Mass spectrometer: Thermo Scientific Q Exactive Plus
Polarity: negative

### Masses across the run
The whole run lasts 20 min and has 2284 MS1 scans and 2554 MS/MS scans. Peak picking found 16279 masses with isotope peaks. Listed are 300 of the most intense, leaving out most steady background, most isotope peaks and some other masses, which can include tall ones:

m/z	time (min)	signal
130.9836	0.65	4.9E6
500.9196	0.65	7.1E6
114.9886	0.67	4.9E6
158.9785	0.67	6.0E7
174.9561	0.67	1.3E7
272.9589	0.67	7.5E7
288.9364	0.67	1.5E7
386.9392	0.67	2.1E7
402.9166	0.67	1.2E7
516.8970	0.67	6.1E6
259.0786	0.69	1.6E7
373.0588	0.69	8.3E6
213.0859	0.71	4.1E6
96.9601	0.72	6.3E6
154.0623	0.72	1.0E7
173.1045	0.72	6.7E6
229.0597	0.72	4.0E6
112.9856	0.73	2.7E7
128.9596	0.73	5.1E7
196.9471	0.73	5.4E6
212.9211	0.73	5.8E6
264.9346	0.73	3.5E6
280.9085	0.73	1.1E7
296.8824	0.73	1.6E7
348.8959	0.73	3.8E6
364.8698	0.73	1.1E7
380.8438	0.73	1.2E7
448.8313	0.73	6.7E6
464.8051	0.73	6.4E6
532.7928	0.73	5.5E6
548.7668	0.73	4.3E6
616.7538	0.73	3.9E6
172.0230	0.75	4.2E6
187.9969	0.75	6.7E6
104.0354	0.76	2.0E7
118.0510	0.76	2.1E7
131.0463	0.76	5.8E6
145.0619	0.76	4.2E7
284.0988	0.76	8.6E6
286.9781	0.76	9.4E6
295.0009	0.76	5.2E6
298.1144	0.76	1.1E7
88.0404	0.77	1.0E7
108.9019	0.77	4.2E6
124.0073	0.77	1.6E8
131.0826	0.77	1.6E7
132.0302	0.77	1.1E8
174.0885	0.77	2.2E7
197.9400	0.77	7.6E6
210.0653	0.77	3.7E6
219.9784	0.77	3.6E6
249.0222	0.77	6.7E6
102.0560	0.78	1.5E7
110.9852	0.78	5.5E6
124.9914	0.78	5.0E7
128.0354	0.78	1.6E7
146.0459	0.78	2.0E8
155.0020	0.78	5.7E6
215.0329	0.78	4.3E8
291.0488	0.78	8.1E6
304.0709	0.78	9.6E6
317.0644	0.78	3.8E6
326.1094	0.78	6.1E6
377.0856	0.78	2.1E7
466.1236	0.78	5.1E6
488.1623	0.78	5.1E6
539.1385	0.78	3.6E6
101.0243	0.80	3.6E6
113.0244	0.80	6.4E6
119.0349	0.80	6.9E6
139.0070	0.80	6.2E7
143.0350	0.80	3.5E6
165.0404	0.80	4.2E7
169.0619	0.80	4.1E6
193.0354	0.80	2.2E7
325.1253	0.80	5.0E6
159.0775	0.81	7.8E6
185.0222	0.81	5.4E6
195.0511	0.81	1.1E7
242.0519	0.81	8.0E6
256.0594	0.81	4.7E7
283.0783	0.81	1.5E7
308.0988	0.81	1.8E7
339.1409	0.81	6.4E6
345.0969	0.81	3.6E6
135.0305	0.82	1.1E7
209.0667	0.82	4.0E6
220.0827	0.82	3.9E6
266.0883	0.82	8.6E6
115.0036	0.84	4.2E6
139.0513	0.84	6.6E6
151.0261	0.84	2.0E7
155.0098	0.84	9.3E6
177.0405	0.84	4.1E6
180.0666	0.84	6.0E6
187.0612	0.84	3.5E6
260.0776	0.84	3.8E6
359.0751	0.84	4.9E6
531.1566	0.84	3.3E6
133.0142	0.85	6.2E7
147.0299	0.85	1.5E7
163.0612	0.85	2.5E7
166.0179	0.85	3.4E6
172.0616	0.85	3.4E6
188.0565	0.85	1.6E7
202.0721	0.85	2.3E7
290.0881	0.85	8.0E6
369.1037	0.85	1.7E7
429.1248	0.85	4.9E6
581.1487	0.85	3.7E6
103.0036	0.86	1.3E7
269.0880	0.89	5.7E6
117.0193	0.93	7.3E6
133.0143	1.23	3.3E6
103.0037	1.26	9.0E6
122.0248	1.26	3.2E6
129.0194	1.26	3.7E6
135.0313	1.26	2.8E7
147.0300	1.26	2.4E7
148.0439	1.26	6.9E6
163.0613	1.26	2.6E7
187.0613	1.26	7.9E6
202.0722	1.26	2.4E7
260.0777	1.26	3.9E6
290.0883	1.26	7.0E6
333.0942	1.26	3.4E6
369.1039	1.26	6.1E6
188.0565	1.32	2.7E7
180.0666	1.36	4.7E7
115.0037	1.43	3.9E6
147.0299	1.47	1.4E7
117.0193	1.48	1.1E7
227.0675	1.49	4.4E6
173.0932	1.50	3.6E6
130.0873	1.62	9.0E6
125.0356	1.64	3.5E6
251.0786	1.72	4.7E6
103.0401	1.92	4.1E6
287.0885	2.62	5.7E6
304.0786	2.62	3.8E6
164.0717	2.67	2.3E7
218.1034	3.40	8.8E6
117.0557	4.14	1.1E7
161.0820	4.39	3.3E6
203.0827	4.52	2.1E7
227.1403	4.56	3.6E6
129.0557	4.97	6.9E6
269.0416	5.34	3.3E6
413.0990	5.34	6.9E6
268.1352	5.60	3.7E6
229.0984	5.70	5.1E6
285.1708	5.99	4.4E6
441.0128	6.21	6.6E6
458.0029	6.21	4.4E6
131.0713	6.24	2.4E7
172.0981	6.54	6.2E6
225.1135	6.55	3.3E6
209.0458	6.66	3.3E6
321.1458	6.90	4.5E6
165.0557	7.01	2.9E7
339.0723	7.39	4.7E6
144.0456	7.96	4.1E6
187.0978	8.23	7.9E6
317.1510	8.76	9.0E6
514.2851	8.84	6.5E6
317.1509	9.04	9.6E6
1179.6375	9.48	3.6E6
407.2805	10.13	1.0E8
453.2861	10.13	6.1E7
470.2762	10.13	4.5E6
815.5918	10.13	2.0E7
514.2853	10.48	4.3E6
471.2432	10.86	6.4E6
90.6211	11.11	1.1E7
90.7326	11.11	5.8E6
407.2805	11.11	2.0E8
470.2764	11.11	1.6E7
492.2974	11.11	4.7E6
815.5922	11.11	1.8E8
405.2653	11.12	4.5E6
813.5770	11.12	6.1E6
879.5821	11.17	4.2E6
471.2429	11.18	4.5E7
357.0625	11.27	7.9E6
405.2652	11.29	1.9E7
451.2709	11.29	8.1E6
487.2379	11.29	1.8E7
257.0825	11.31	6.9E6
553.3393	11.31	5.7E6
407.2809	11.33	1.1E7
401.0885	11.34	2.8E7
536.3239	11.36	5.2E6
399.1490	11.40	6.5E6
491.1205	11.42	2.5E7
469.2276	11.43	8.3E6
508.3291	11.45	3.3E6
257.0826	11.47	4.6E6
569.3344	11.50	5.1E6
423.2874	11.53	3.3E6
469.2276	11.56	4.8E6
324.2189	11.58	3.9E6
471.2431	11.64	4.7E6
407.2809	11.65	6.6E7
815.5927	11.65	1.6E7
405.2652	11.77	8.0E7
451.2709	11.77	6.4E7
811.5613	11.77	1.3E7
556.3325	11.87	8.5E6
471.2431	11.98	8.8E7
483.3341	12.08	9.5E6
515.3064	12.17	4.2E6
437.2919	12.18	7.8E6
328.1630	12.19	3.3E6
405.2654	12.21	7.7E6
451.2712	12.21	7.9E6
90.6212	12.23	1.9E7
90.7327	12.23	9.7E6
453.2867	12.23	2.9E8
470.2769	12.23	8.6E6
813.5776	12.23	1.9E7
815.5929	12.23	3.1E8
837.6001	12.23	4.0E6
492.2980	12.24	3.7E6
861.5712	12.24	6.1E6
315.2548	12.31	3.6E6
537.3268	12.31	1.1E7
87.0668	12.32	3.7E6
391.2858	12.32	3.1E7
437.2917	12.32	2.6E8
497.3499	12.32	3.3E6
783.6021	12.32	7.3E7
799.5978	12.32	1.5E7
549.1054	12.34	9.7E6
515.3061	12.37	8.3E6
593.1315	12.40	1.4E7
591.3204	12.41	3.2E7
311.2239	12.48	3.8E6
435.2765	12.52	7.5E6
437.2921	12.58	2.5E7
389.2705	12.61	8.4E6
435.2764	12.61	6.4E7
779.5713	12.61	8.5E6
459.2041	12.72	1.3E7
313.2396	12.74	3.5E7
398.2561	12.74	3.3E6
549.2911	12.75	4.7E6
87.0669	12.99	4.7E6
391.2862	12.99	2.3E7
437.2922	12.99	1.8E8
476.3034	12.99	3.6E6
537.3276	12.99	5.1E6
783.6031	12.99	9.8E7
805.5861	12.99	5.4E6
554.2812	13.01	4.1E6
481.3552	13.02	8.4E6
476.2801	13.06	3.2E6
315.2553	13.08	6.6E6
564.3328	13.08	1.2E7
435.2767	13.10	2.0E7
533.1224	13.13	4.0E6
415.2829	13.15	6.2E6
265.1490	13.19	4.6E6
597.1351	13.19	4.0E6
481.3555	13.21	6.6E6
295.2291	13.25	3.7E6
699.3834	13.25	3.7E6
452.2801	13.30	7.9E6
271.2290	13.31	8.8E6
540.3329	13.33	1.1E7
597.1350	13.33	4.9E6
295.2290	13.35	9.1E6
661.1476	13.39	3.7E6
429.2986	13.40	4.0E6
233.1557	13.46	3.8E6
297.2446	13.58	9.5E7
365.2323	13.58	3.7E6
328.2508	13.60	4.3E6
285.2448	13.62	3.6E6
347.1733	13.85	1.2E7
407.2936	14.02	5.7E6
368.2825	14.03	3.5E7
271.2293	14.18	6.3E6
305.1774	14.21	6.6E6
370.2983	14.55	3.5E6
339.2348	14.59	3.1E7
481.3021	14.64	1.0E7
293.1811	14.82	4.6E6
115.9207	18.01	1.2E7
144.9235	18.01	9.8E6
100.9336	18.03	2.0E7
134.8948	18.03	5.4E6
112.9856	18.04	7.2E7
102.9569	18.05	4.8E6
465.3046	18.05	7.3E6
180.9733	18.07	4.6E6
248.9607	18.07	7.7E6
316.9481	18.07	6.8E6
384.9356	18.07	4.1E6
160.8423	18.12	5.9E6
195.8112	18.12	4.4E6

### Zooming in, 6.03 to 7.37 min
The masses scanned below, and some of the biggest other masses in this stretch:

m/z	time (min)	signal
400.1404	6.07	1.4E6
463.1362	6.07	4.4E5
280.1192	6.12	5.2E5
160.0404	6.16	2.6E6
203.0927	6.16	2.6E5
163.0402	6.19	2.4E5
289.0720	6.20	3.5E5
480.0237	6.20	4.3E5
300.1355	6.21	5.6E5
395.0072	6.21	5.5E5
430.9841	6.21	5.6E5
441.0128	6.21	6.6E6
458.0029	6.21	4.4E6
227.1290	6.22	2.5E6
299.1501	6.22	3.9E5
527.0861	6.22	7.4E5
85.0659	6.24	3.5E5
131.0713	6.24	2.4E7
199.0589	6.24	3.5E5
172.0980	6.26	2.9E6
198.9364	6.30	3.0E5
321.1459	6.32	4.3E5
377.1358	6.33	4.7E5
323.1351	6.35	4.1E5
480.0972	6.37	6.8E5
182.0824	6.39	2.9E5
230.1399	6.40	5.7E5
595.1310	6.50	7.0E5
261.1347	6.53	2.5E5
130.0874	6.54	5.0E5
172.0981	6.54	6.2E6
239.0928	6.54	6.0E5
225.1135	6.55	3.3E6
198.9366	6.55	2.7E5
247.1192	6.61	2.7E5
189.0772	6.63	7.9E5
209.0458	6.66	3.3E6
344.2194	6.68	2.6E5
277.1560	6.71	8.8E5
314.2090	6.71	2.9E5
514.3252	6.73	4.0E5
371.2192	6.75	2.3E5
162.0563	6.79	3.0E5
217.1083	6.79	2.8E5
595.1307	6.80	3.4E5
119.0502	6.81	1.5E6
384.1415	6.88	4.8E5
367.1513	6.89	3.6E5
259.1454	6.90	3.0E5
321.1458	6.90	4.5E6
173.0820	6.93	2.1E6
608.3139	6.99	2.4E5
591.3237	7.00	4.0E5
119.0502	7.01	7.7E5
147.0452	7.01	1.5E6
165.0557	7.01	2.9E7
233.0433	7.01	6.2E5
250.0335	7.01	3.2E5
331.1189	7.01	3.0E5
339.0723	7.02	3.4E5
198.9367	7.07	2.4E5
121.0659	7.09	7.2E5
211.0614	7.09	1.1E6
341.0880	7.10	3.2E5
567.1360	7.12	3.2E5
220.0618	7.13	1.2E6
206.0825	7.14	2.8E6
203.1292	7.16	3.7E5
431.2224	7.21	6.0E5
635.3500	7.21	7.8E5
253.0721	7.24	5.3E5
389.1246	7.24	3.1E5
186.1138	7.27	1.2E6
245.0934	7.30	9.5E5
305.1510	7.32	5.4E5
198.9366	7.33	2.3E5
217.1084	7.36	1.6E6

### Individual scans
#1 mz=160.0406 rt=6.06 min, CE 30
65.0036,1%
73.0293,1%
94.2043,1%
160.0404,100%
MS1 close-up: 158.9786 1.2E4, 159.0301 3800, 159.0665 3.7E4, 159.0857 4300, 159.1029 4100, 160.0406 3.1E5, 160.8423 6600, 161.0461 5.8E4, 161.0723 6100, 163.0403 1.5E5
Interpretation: Ion formula C9H6NO2-; adduct and structure open. A better scan would help confirm this.

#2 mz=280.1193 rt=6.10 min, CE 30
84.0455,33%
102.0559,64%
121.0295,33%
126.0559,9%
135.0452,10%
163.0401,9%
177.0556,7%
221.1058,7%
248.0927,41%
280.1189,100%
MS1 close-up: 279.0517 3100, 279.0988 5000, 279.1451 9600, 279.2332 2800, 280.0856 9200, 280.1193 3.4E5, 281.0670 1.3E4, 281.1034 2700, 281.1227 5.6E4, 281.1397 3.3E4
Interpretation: [M-H]- of C14H19NO5; a weak lead is COc1cc(CCC(=O)NCCCC(=O)O)ccc1O or something close to it. Estimated probability 0.50.
Peak assignments: m/z 84.0455 C4H6NO-; m/z 102.0559 C4H8NO2-; m/z 121.0295 C7H5O2-; m/z 126.0559 C6H8NO2-; m/z 135.0452 C8H7O2-; m/z 163.0401 C9H7O3-; m/z 177.0556 C10H9O3-; m/z 221.1058 C12H15NO3-•; m/z 248.0927 C13H14NO4- loss of CH4O; m/z 280.1189 precursor
Chance of each structure for C14H19NO5 [M-H]-: COc1cc(CCC(=O)NCCCC(=O)O)ccc1O (13%); COc1ccc(CCC(=O)NCCCC(=O)O)cc1O (in silico) (3%); not listed (84%)

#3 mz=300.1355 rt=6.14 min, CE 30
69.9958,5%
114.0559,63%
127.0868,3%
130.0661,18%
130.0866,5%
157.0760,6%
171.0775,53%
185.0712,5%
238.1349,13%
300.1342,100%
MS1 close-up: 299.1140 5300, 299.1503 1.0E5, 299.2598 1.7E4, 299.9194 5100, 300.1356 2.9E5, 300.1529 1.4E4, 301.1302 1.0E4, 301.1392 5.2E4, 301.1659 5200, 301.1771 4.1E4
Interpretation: [M-H]- of C16H19N3O3; probably trp-pro, NC(Cc1c[nH]c2ccccc12)C(=O)N1CCCC1C(=O)O or a near isomer. Estimated probability 0.87.
Peak assignments: m/z 114.0559 C5H8NO2-; m/z 127.0868 C6H11N2O-; m/z 130.0661 C9H8N-; m/z 130.0866 C6H12NO2-; m/z 171.0775 C7H11N2O3-; m/z 185.0712 C11H9N2O-; m/z 238.1349 C15H16N3- loss of CH2O3; m/z 300.1342 precursor

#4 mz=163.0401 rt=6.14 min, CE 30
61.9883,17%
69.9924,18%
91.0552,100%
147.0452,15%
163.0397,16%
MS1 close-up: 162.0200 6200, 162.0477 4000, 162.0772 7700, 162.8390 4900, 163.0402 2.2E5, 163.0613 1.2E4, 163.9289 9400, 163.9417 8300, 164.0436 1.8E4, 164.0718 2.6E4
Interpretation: Ion formula C9H7O3-; adduct and structure open. Estimated probability 1.00.
Peak assignments: m/z 91.0552 C7H7- loss of C2O3; m/z 163.0397 precursor

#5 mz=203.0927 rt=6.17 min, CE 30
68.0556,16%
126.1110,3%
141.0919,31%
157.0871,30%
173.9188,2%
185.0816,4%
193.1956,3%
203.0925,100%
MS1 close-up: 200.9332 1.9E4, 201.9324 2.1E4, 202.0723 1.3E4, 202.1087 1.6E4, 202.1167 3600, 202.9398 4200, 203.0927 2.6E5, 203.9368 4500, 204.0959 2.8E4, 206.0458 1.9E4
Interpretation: Ion formula C9H15O5-; adduct and structure open. Estimated probability 1.00.
Peak assignments: m/z 141.0919 C8H13O2- loss of CH2O3; m/z 157.0871 C8H13O3- loss of CH2O2; m/z 185.0816 C9H13O4- loss of H2O; m/z 203.0925 precursor

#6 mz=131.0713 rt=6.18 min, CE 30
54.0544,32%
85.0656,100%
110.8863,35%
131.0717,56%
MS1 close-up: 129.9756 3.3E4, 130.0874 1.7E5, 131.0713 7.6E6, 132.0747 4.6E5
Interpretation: Ion formula C6H11O3-; adduct and structure open. Estimated probability 1.00.
Peak assignments: m/z 85.0656 C5H9O- loss of CH2O2; m/z 131.0717 precursor

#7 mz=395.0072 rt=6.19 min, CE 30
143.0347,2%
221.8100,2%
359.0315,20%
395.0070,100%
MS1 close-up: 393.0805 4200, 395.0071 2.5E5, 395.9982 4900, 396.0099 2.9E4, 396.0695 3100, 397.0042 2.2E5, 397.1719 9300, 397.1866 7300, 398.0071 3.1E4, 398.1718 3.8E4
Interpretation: [M-H]- of C12H19Cl3O8; probably Sucralose, OCC1OC(OC2(CCl)OC(CCl)C(O)C2O)C(O)C(O)C1Cl or a near isomer. Estimated probability 0.71. Class: Organooxygen compounds.
Peak assignments: m/z 143.0347 C6H7O4-; m/z 359.0315 C12H17Cl2O8- loss of HCl; m/z 395.0070 precursor

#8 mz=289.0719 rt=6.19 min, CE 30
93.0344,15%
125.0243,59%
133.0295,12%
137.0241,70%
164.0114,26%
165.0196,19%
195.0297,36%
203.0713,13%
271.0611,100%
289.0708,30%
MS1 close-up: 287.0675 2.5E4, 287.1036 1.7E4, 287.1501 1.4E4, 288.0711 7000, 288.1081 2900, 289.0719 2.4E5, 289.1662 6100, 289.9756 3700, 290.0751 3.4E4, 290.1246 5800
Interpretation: Ion formula C15H13O6-; adduct and structure open. Estimated probability 1.00.
Peak assignments: m/z 93.0344 C6H5O-; m/z 125.0243 C6H5O3-; m/z 133.0295 C8H5O2-; m/z 137.0241 C7H5O3-; m/z 165.0196 C8H5O4-; m/z 195.0297 C9H7O5- loss of C6H6O; m/z 203.0713 C12H11O3- loss of C3H2O3; m/z 271.0611 C15H11O5- loss of H2O; m/z 289.0708 precursor

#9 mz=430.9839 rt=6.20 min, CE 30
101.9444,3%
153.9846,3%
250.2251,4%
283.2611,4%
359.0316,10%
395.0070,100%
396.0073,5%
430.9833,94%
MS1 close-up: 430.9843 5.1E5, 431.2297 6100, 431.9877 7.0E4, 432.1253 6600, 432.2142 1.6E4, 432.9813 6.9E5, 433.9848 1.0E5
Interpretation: Appears at about the same time as scan 7, and the two masses fit one molecule, C12H19Cl3O8, as [M-H]- there and [M+Cl]- here. [M+Cl]- of C12H19Cl3O8; a weak lead is Sucralose, OCC1OC(OC2(CCl)OC(CCl)C(O)C2O)C(O)C(O)C1Cl or something close to it. Another ion of the same compound would help confirm this. Estimated probability 0.61.
Peak assignments: m/z 395.0070 C12H18Cl3O8- loss of HCl; m/z 430.9833 precursor

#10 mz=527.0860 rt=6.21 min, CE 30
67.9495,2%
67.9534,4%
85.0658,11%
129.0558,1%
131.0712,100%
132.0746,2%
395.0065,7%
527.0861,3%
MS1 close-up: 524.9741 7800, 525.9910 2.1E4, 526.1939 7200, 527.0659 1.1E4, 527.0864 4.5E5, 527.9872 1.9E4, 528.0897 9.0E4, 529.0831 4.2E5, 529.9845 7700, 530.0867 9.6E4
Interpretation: Tentative formulas, best first: C22H23O13S-, score 0.79. The first would be C22H24O13S as [M-H]-. If C22H23O13S-: fragment formulas: 395.0065 C16H11O10S-, 131.0712 C6H11O3-, 85.0658 C5H9O-.

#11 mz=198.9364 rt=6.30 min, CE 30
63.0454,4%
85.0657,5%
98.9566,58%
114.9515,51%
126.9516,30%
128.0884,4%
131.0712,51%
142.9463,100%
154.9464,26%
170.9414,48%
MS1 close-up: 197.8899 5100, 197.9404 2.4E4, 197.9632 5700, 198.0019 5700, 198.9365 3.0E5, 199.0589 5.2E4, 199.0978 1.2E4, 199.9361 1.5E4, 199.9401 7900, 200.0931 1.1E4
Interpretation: Likely inorganic or metal-containing ion. Estimated probability 0.80.

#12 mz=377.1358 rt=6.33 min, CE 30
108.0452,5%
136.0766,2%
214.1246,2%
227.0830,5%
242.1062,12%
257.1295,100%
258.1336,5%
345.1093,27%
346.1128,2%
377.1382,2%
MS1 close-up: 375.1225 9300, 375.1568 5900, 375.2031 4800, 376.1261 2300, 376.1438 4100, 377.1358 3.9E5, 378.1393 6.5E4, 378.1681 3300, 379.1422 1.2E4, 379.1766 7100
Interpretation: Best ion formula, uncertain: C18H21N2O7-. Estimated probability 0.66.
Peak assignments: m/z 108.0452 C6H6NO-; m/z 227.0830 C13H11N2O2-; m/z 242.1062 C14H14N2O2-•; m/z 257.1295 C15H17N2O2-; m/z 345.1093 C17H17N2O6- loss of CH4O; m/z 377.1382 precursor

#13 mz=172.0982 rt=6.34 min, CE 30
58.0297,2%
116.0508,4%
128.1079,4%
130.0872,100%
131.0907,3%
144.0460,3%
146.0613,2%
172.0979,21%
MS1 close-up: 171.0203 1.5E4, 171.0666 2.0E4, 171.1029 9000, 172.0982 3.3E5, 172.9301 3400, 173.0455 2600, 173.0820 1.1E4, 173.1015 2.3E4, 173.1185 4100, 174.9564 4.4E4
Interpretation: [M-H]- of C8H15NO3; a weak lead is N-acetyl-l-leucine, CC(=O)NC(CC(C)C)C(=O)O or something close to it. Estimated probability 0.52. Class: Carboxylic acids and derivatives.
Peak assignments: m/z 130.0872 C6H12NO2- loss of C2H2O; m/z 172.0979 precursor

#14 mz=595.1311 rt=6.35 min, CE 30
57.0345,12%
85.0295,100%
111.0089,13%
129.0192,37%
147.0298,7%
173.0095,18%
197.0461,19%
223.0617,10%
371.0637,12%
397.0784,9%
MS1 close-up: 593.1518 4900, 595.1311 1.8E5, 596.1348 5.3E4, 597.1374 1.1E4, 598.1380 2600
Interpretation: Likely formula C26H28O16 ([M-H]-, ion C26H27O16-). Estimated probability 0.98. Class: Organooxygen compounds.
Peak assignments: m/z 57.0345 C3H5O-; m/z 85.0295 C4H5O2-; m/z 111.0089 C5H3O3-; m/z 129.0192 C5H5O4-; m/z 147.0298 C5H7O5-; m/z 173.0095 C6H5O6-; m/z 197.0461 C9H9O5-; m/z 223.0617 C11H11O5-; m/z 397.0784 C17H17O11-
Chance of each structure for C26H28O16 [M-H]-: COc1cc(C=CC(=O)OC(C(=O)O)C(O)C(O)C(OC(=O)c2cc(OC)c(O)c(OC)c2)C(=O)O)cc(OC)c1O (in silico) (12%); not listed (88%)

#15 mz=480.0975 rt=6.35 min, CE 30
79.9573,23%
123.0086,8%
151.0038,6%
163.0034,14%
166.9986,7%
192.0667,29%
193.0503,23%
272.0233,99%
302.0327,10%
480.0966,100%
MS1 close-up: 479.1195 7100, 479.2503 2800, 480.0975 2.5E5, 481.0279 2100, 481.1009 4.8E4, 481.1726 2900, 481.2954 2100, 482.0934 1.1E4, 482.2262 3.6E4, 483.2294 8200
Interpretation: Ion C21H22NO10S-; neutral C21H23NO10S, RDBE 11; structure open.
Peak assignments: m/z 192.0667 C10H10NO3-; m/z 193.0503 C10H9O4-; m/z 272.0233 C10H10NO6S-; m/z 302.0327 C11H12NO7S-; m/z 480.0966 precursor

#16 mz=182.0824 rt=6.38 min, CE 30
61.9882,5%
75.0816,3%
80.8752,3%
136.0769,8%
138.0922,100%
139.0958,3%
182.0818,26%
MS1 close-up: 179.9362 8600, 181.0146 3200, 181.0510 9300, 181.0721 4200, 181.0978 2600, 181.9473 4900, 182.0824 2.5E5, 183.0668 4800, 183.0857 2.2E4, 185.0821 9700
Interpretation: Ion formula C9H12NO3-; adduct and structure open. Estimated probability 1.00.
Peak assignments: m/z 136.0769 C8H10NO- loss of CH2O2; m/z 138.0922 C8H12NO- loss of CO2; m/z 182.0818 precursor

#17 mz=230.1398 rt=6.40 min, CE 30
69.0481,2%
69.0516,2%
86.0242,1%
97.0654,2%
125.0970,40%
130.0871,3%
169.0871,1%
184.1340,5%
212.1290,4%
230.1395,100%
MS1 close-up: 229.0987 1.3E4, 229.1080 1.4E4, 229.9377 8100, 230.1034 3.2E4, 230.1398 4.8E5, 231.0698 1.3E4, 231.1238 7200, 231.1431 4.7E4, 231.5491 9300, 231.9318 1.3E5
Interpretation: Ion formula C11H20NO4-; adduct and structure open. Estimated probability 1.00.
Peak assignments: m/z 97.0654 C6H9O-; m/z 125.0970 C8H13O-; m/z 130.0871 C6H12NO2-; m/z 184.1340 C10H18NO2- loss of CH2O2; m/z 212.1290 C11H18NO3- loss of H2O; m/z 230.1395 precursor

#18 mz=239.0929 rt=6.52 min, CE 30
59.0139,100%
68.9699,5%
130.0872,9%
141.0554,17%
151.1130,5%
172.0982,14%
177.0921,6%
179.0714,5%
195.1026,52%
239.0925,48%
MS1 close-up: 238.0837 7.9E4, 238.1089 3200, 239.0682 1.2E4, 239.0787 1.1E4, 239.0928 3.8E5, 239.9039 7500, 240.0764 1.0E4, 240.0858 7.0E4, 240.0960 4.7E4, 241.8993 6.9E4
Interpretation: Likely formula C12H16O5 ([M-H]-, ion C12H15O5-). Estimated probability 0.98.
Peak assignments: m/z 59.0139 C2H3O2-; m/z 141.0554 C7H9O3- loss of C5H6O2; m/z 151.1130 C10H15O- loss of C2O4; m/z 177.0921 C11H13O2- loss of CH2O3; m/z 179.0714 C10H11O3- loss of C2H4O2; m/z 195.1026 C11H15O3- loss of CO2; m/z 239.0925 precursor
Chance of each structure for C12H16O5 [M-H]-: O=C(O)CC=CCC1C(=O)CCC1CC(=O)O (in silico) (12%); 2-carboxyethyl-5-furanpentanoic acid, O=C(O)CCCCc1ccc(CCC(=O)O)o1 (7%); O=C(O)CC1CCC2OC3CC2(CCC3=O)O1 (7%); O=C(O)CC1CCC2OC3CC2(CC2OC23)O1 (5%); 3-methyl-5-carboxypropyl-2-furanpropanoic acid, Cc1cc(CCCC(=O)O)oc1CCC(=O)O (3%); not listed (66%)

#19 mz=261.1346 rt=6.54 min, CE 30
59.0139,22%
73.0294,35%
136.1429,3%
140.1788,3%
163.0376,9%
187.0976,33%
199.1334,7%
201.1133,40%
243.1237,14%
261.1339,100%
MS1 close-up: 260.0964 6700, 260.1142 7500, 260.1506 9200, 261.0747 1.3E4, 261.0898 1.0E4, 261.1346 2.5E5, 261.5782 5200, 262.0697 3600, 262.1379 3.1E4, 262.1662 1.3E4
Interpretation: Ion formula C12H21O6-; adduct and structure open. Estimated probability 1.00.
Peak assignments: m/z 59.0139 C2H3O2-; m/z 73.0294 C3H5O2-; m/z 187.0976 C9H15O4- loss of C3H6O2; m/z 199.1334 C11H19O3- loss of CH2O3; m/z 201.1133 C10H17O4- loss of C2H4O2; m/z 243.1237 C12H19O5- loss of H2O; m/z 261.1339 precursor

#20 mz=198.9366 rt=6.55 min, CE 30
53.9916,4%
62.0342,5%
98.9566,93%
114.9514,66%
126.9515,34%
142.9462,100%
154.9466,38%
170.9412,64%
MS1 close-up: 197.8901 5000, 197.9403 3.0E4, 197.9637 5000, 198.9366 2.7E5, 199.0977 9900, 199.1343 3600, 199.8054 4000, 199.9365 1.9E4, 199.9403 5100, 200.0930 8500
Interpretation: Likely inorganic or metal-containing ion. Estimated probability 0.80.

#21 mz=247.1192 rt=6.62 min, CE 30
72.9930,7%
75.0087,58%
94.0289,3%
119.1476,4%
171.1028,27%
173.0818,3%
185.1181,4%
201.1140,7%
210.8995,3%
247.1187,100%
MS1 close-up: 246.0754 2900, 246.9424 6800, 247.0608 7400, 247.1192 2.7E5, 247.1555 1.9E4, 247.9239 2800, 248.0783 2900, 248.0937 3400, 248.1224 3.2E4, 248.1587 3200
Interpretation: Ion formula C11H19O6-; adduct and structure open. Estimated probability 1.00.
Peak assignments: m/z 72.9930 C2HO3-; m/z 75.0087 C2H3O3-; m/z 171.1028 C9H15O3- loss of C2H4O3; m/z 173.0818 C8H13O4- loss of C3H6O2; m/z 185.1181 C10H17O3- loss of CH2O3; m/z 201.1140 C10H17O4- loss of CH2O2; m/z 247.1187 precursor

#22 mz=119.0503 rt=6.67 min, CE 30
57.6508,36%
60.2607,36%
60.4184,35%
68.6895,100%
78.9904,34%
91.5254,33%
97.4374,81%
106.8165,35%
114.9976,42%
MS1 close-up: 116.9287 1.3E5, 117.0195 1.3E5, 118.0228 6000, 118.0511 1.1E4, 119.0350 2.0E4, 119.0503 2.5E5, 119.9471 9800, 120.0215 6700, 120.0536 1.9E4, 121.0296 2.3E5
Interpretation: Best ion formula, uncertain: C8H7O-. A better scan would help confirm this. Some main peaks are unassigned, so the spectrum may be mixed.

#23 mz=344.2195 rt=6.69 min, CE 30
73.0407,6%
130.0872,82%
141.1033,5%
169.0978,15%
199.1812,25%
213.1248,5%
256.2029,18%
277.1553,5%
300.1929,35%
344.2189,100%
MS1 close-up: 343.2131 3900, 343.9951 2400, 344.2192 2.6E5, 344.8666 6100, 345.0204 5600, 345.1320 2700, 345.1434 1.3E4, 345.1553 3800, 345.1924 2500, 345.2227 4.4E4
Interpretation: Likely formula C16H31N3O5 ([M-H]-, ion C16H30N3O5-). Estimated probability 1.00.
Peak assignments: m/z 73.0407 C2H5N2O-; m/z 130.0872 C6H12NO2-; m/z 141.1033 C7H13N2O-; m/z 169.0978 C8H13N2O2-; m/z 199.1812 C11H23N2O-; m/z 213.1248 C10H17N2O3-; m/z 256.2029 C13H26N3O2- loss of C3H4O3; m/z 277.1553 C15H21N2O3-; m/z 300.1929 C14H26N3O4- loss of C2H4O; m/z 344.2189 precursor
Chance of each structure for C16H31N3O5 [M-H]-: Thr-Leu-Leu, CC(C)CC(NC(=O)C(CC(C)C)NC(=O)C(N)C(C)O)C(=O)O (5%); Thr-Leu-Ile, CCC(C)C(NC(=O)C(CC(C)C)NC(=O)C(N)C(C)O)C(=O)O (5%); Thr-Ile-Leu, CCC(C)C(NC(=O)C(N)C(C)O)C(=O)NC(CC(C)C)C(=O)O (4%); not listed (86%)

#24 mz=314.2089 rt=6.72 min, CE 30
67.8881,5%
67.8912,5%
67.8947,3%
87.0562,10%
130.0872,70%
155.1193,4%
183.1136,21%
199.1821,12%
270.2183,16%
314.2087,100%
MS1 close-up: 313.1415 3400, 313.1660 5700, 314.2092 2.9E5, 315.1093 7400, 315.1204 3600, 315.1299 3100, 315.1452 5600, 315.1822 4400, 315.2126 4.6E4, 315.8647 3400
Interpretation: Ion formula C15H28N3O4-; adduct and structure open. Estimated probability 1.00.
Peak assignments: m/z 87.0562 C3H7N2O-; m/z 130.0872 C6H12NO2-; m/z 155.1193 C8H15N2O-; m/z 183.1136 C9H15N2O2-; m/z 199.1821 C11H23N2O-; m/z 270.2183 C14H28N3O2- loss of CO2; m/z 314.2087 precursor

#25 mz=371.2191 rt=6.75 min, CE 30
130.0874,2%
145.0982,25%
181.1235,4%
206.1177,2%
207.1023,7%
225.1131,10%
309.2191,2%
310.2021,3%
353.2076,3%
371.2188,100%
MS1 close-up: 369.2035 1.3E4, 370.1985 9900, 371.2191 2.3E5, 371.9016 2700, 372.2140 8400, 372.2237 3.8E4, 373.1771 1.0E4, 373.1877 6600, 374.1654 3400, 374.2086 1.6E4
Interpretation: Ion formula C18H31N2O6-; adduct and structure open. Estimated probability 0.98. Class: Carboxylic acids and derivatives.
Peak assignments: m/z 130.0874 C6H12NO2-; m/z 145.0982 C6H13N2O2-; m/z 181.1235 C11H17O2-; m/z 206.1177 C12H16NO2-; m/z 207.1023 C12H15O3-; m/z 225.1131 C12H17O4-; m/z 309.2191 C17H29N2O3- loss of CH2O3; m/z 310.2021 C17H28NO4- loss of CH3NO2; m/z 353.2076 C18H29N2O5- loss of H2O; m/z 371.2188 precursor

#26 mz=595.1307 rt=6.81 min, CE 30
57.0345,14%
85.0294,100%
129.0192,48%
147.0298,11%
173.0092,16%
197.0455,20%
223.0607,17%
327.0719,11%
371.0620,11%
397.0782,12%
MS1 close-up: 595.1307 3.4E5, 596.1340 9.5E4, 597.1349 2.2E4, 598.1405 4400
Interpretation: Likely formula C26H28O16 ([M-H]-, ion C26H27O16-). Estimated probability 1.00. Class: Organooxygen compounds.
Peak assignments: m/z 57.0345 C3H5O-; m/z 85.0294 C4H5O2-; m/z 129.0192 C5H5O4-; m/z 147.0298 C5H7O5-; m/z 173.0092 C6H5O6-; m/z 197.0455 C9H9O5-; m/z 223.0607 C11H11O5-; m/z 327.0719 C14H15O9-; m/z 371.0620 C15H15O11-; m/z 397.0782 C17H17O11-
Chance of each structure for C26H28O16 [M-H]-: COc1cc(C=CC(=O)OC(C(=O)O)C(O)C(O)C(OC(=O)c2cc(OC)c(O)c(OC)c2)C(=O)O)cc(OC)c1O (in silico) (12%); not listed (88%)

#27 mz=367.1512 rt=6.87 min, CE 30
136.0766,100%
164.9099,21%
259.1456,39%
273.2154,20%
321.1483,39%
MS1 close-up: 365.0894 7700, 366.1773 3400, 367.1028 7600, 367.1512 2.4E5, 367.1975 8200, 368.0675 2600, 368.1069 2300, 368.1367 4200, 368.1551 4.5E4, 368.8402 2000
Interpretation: Ion formula C17H23N2O7-; adduct and structure open. Another ion of the same compound would help confirm this. Estimated probability 0.92.
Peak assignments: m/z 136.0766 C8H10NO-; m/z 259.1456 C15H19N2O2-

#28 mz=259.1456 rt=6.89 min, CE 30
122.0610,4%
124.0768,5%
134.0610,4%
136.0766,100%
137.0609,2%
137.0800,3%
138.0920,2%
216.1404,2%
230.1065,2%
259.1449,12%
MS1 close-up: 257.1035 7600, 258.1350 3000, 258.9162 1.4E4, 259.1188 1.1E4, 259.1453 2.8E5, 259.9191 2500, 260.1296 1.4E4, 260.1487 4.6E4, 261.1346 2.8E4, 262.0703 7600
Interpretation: Comes out with scan 27, which has this ion among its fragments, so it may be a piece broken off in the ion source. From this scan alone: Ion formula C15H19N2O2-; adduct and structure open. Estimated probability 0.98.
Peak assignments: m/z 122.0610 C7H8NO-; m/z 124.0768 C7H10NO-; m/z 136.0766 C8H10NO-; m/z 259.1449 precursor

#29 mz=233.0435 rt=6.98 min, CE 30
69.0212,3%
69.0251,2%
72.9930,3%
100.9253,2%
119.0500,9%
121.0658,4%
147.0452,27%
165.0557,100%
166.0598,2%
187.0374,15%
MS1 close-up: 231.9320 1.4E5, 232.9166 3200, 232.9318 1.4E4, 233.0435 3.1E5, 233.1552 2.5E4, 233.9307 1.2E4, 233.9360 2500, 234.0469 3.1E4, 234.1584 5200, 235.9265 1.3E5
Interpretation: Ion formula C10H10NaO5-; adduct and structure open. Another ion of the same compound would help confirm this. Estimated probability 0.98.
Peak assignments: m/z 119.0500 C8H7O-; m/z 147.0452 C9H7O2- loss of CH3NaO3; m/z 165.0557 C9H9O3- loss of CHNaO2; m/z 187.0374 C9H8NaO3- loss of CH2O2

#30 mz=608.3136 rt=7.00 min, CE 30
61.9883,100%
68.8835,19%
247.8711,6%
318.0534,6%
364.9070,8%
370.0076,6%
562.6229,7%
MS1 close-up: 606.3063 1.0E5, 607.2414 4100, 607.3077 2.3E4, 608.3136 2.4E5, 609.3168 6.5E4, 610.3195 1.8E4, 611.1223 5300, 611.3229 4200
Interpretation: Tentative formulas, best first: C37H42N3O5-, score 0.14.

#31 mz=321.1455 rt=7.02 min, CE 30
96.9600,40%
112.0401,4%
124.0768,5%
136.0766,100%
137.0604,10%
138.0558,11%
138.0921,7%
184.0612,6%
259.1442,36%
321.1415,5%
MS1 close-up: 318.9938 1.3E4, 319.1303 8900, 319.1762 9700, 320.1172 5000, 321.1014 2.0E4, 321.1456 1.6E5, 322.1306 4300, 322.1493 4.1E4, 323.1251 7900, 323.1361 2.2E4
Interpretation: Comes out with scan 27, and together they fit one molecule, C16H22N2O5, as [M+HCOO]- there and [M-H]- here. The ion is then C16H21N2O5-.
Peak assignments: m/z 112.0401 C5H6NO2-; m/z 124.0768 C7H10NO-; m/z 136.0766 C8H10NO-; m/z 137.0604 C8H9O2-; m/z 138.0558 C7H8NO2-; m/z 138.0921 C8H12NO-; m/z 184.0612 C8H10NO4-; m/z 259.1442 C15H19N2O2- loss of CH2O3

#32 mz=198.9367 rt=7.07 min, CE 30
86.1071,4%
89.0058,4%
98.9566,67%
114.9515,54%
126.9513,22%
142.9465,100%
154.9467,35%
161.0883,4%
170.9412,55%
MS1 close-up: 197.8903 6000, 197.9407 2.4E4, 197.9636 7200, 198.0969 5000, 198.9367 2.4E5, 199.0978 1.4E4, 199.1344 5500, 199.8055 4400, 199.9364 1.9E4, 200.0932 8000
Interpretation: Likely inorganic or metal-containing ion. Estimated probability 0.80.

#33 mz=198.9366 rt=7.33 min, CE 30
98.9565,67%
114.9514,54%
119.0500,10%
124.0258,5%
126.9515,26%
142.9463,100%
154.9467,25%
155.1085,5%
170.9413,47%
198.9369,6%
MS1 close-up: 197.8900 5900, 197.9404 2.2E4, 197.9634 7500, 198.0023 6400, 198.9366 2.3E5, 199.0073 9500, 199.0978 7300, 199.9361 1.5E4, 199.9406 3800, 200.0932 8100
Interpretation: Likely inorganic or metal-containing ion. Estimated probability 0.80.

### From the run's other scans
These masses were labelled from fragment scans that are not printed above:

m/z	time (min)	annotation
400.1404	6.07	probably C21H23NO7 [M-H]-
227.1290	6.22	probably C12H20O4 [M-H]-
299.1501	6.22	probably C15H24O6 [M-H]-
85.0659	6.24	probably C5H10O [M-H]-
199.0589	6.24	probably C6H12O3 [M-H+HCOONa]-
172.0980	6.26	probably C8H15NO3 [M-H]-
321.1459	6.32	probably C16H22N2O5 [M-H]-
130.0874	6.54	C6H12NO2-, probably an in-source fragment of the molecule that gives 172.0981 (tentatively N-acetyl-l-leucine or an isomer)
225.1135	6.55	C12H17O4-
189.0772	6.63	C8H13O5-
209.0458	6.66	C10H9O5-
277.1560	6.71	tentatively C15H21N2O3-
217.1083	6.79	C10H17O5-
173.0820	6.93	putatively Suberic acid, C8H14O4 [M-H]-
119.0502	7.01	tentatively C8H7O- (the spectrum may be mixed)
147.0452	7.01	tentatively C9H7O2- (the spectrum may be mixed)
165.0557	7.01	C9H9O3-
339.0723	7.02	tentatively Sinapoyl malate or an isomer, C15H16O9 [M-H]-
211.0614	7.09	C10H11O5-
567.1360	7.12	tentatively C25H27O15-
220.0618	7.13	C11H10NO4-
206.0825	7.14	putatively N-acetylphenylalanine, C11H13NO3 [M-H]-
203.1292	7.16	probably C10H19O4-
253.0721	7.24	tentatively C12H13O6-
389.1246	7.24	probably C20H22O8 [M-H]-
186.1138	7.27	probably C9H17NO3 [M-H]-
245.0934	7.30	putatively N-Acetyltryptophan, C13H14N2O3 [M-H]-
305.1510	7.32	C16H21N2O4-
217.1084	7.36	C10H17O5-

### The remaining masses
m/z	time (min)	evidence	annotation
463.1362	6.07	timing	probably [M+NO3]- of the molecule that gives 400.1404 (C21H23NO7)
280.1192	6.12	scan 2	tentatively COc1cc(CCC(=O)NCCCC(=O)O)ccc1O or an isomer, C14H19NO5 [M-H]-
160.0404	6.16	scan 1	probably C9H6NO2-
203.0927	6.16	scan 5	C9H15O5-
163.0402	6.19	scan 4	C9H7O3-
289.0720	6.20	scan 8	C15H13O6-
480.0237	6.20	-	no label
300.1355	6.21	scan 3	likely trp-pro or an isomer, C16H19N3O3 [M-H]-
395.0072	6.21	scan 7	likely Sucralose or an isomer, C12H19Cl3O8 [M-H]-
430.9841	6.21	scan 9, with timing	probably [M+Cl]- of the molecule that gives 395.0072 (likely Sucralose or an isomer)
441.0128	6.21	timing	probably [M+HCOO]- of the molecule that gives 395.0072 (likely Sucralose or an isomer)
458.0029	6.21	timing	probably [M+NO3]- of the molecule that gives 395.0072 (likely Sucralose or an isomer)
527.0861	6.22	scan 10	no label
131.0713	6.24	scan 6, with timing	probably [M-H]- of the molecule that gives 199.0589 (C6H12O3)
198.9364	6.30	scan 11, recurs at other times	probably an inorganic or metal-containing ion (perhaps background, or a peak's tail)
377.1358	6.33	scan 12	tentatively C18H21N2O7-
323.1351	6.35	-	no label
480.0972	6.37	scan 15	C21H22NO10S-
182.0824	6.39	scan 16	C9H12NO3-
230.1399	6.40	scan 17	C11H20NO4-
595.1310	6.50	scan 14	probably C26H28O16 [M-H]-
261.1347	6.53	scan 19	C12H21O6-
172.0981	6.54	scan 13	tentatively N-acetyl-l-leucine or an isomer, C8H15NO3 [M-H]-
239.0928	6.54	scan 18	probably C12H16O5 [M-H]-
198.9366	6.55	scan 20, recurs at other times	probably an inorganic or metal-containing ion (perhaps background, or a peak's tail)
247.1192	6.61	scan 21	C11H19O6-
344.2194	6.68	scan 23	probably C16H31N3O5 [M-H]-
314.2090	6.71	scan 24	C15H28N3O4-
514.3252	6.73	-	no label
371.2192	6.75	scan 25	C18H31N2O6-
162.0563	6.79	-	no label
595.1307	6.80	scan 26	probably C26H28O16 [M-H]-
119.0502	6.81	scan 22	tentatively C8H7O- (the spectrum may be mixed)
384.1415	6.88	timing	probably [M+NO3]- of the molecule that gives 321.1458 (C16H22N2O5)
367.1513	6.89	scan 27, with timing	probably [M+HCOO]- of the molecule that gives 321.1458 (C16H22N2O5)
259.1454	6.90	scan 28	C15H19N2O2-
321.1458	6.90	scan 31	probably C16H22N2O5 [M-H]-
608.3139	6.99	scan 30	no label
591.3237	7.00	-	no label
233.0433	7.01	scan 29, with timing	probably [M-H+HCOONa]- of the molecule that gives 165.0557 (C9H10O3)
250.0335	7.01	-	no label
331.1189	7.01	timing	probably [2M-H]- of the molecule that gives 165.0557 (C9H10O3)
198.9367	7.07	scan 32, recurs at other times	probably an inorganic or metal-containing ion (perhaps background, or a peak's tail)
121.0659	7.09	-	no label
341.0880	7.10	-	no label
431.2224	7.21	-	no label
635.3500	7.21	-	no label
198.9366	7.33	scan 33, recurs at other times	probably an inorganic or metal-containing ion (perhaps background, or a peak's tail)

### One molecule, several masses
- At 6.07 min, 2 masses probably come from one molecule, C21H23NO7: 400.1404 [M-H]- and 463.1362 [M+NO3]-.
- At 6.21 min, 4 masses probably come from one molecule, likely Sucralose or an isomer (C12H19Cl3O8): 395.0072 [M-H]-, 441.0128 [M+HCOO]-, 430.9841 [M+Cl]- and 458.0029 [M+NO3]-.
- At 6.24 min, 2 masses probably come from one molecule, C6H12O3: 199.0589 [M-H+HCOONa]- and 131.0713 [M-H]-.
- At 6.54 min, 2 masses probably come from one molecule, tentatively N-acetyl-l-leucine or an isomer (C8H15NO3): 172.0981 [M-H]- and 130.0874 fragment.
- At 6.90 min, 3 masses probably come from one molecule, C16H22N2O5: 321.1458 [M-H]-, 367.1513 [M+HCOO]- and 384.1415 [M+NO3]-.
- At 7.01 min, 3 masses probably come from one molecule, C9H10O3: 165.0557 [M-H]-, 233.0433 [M-H+HCOONa]- and 331.1189 [2M-H]-.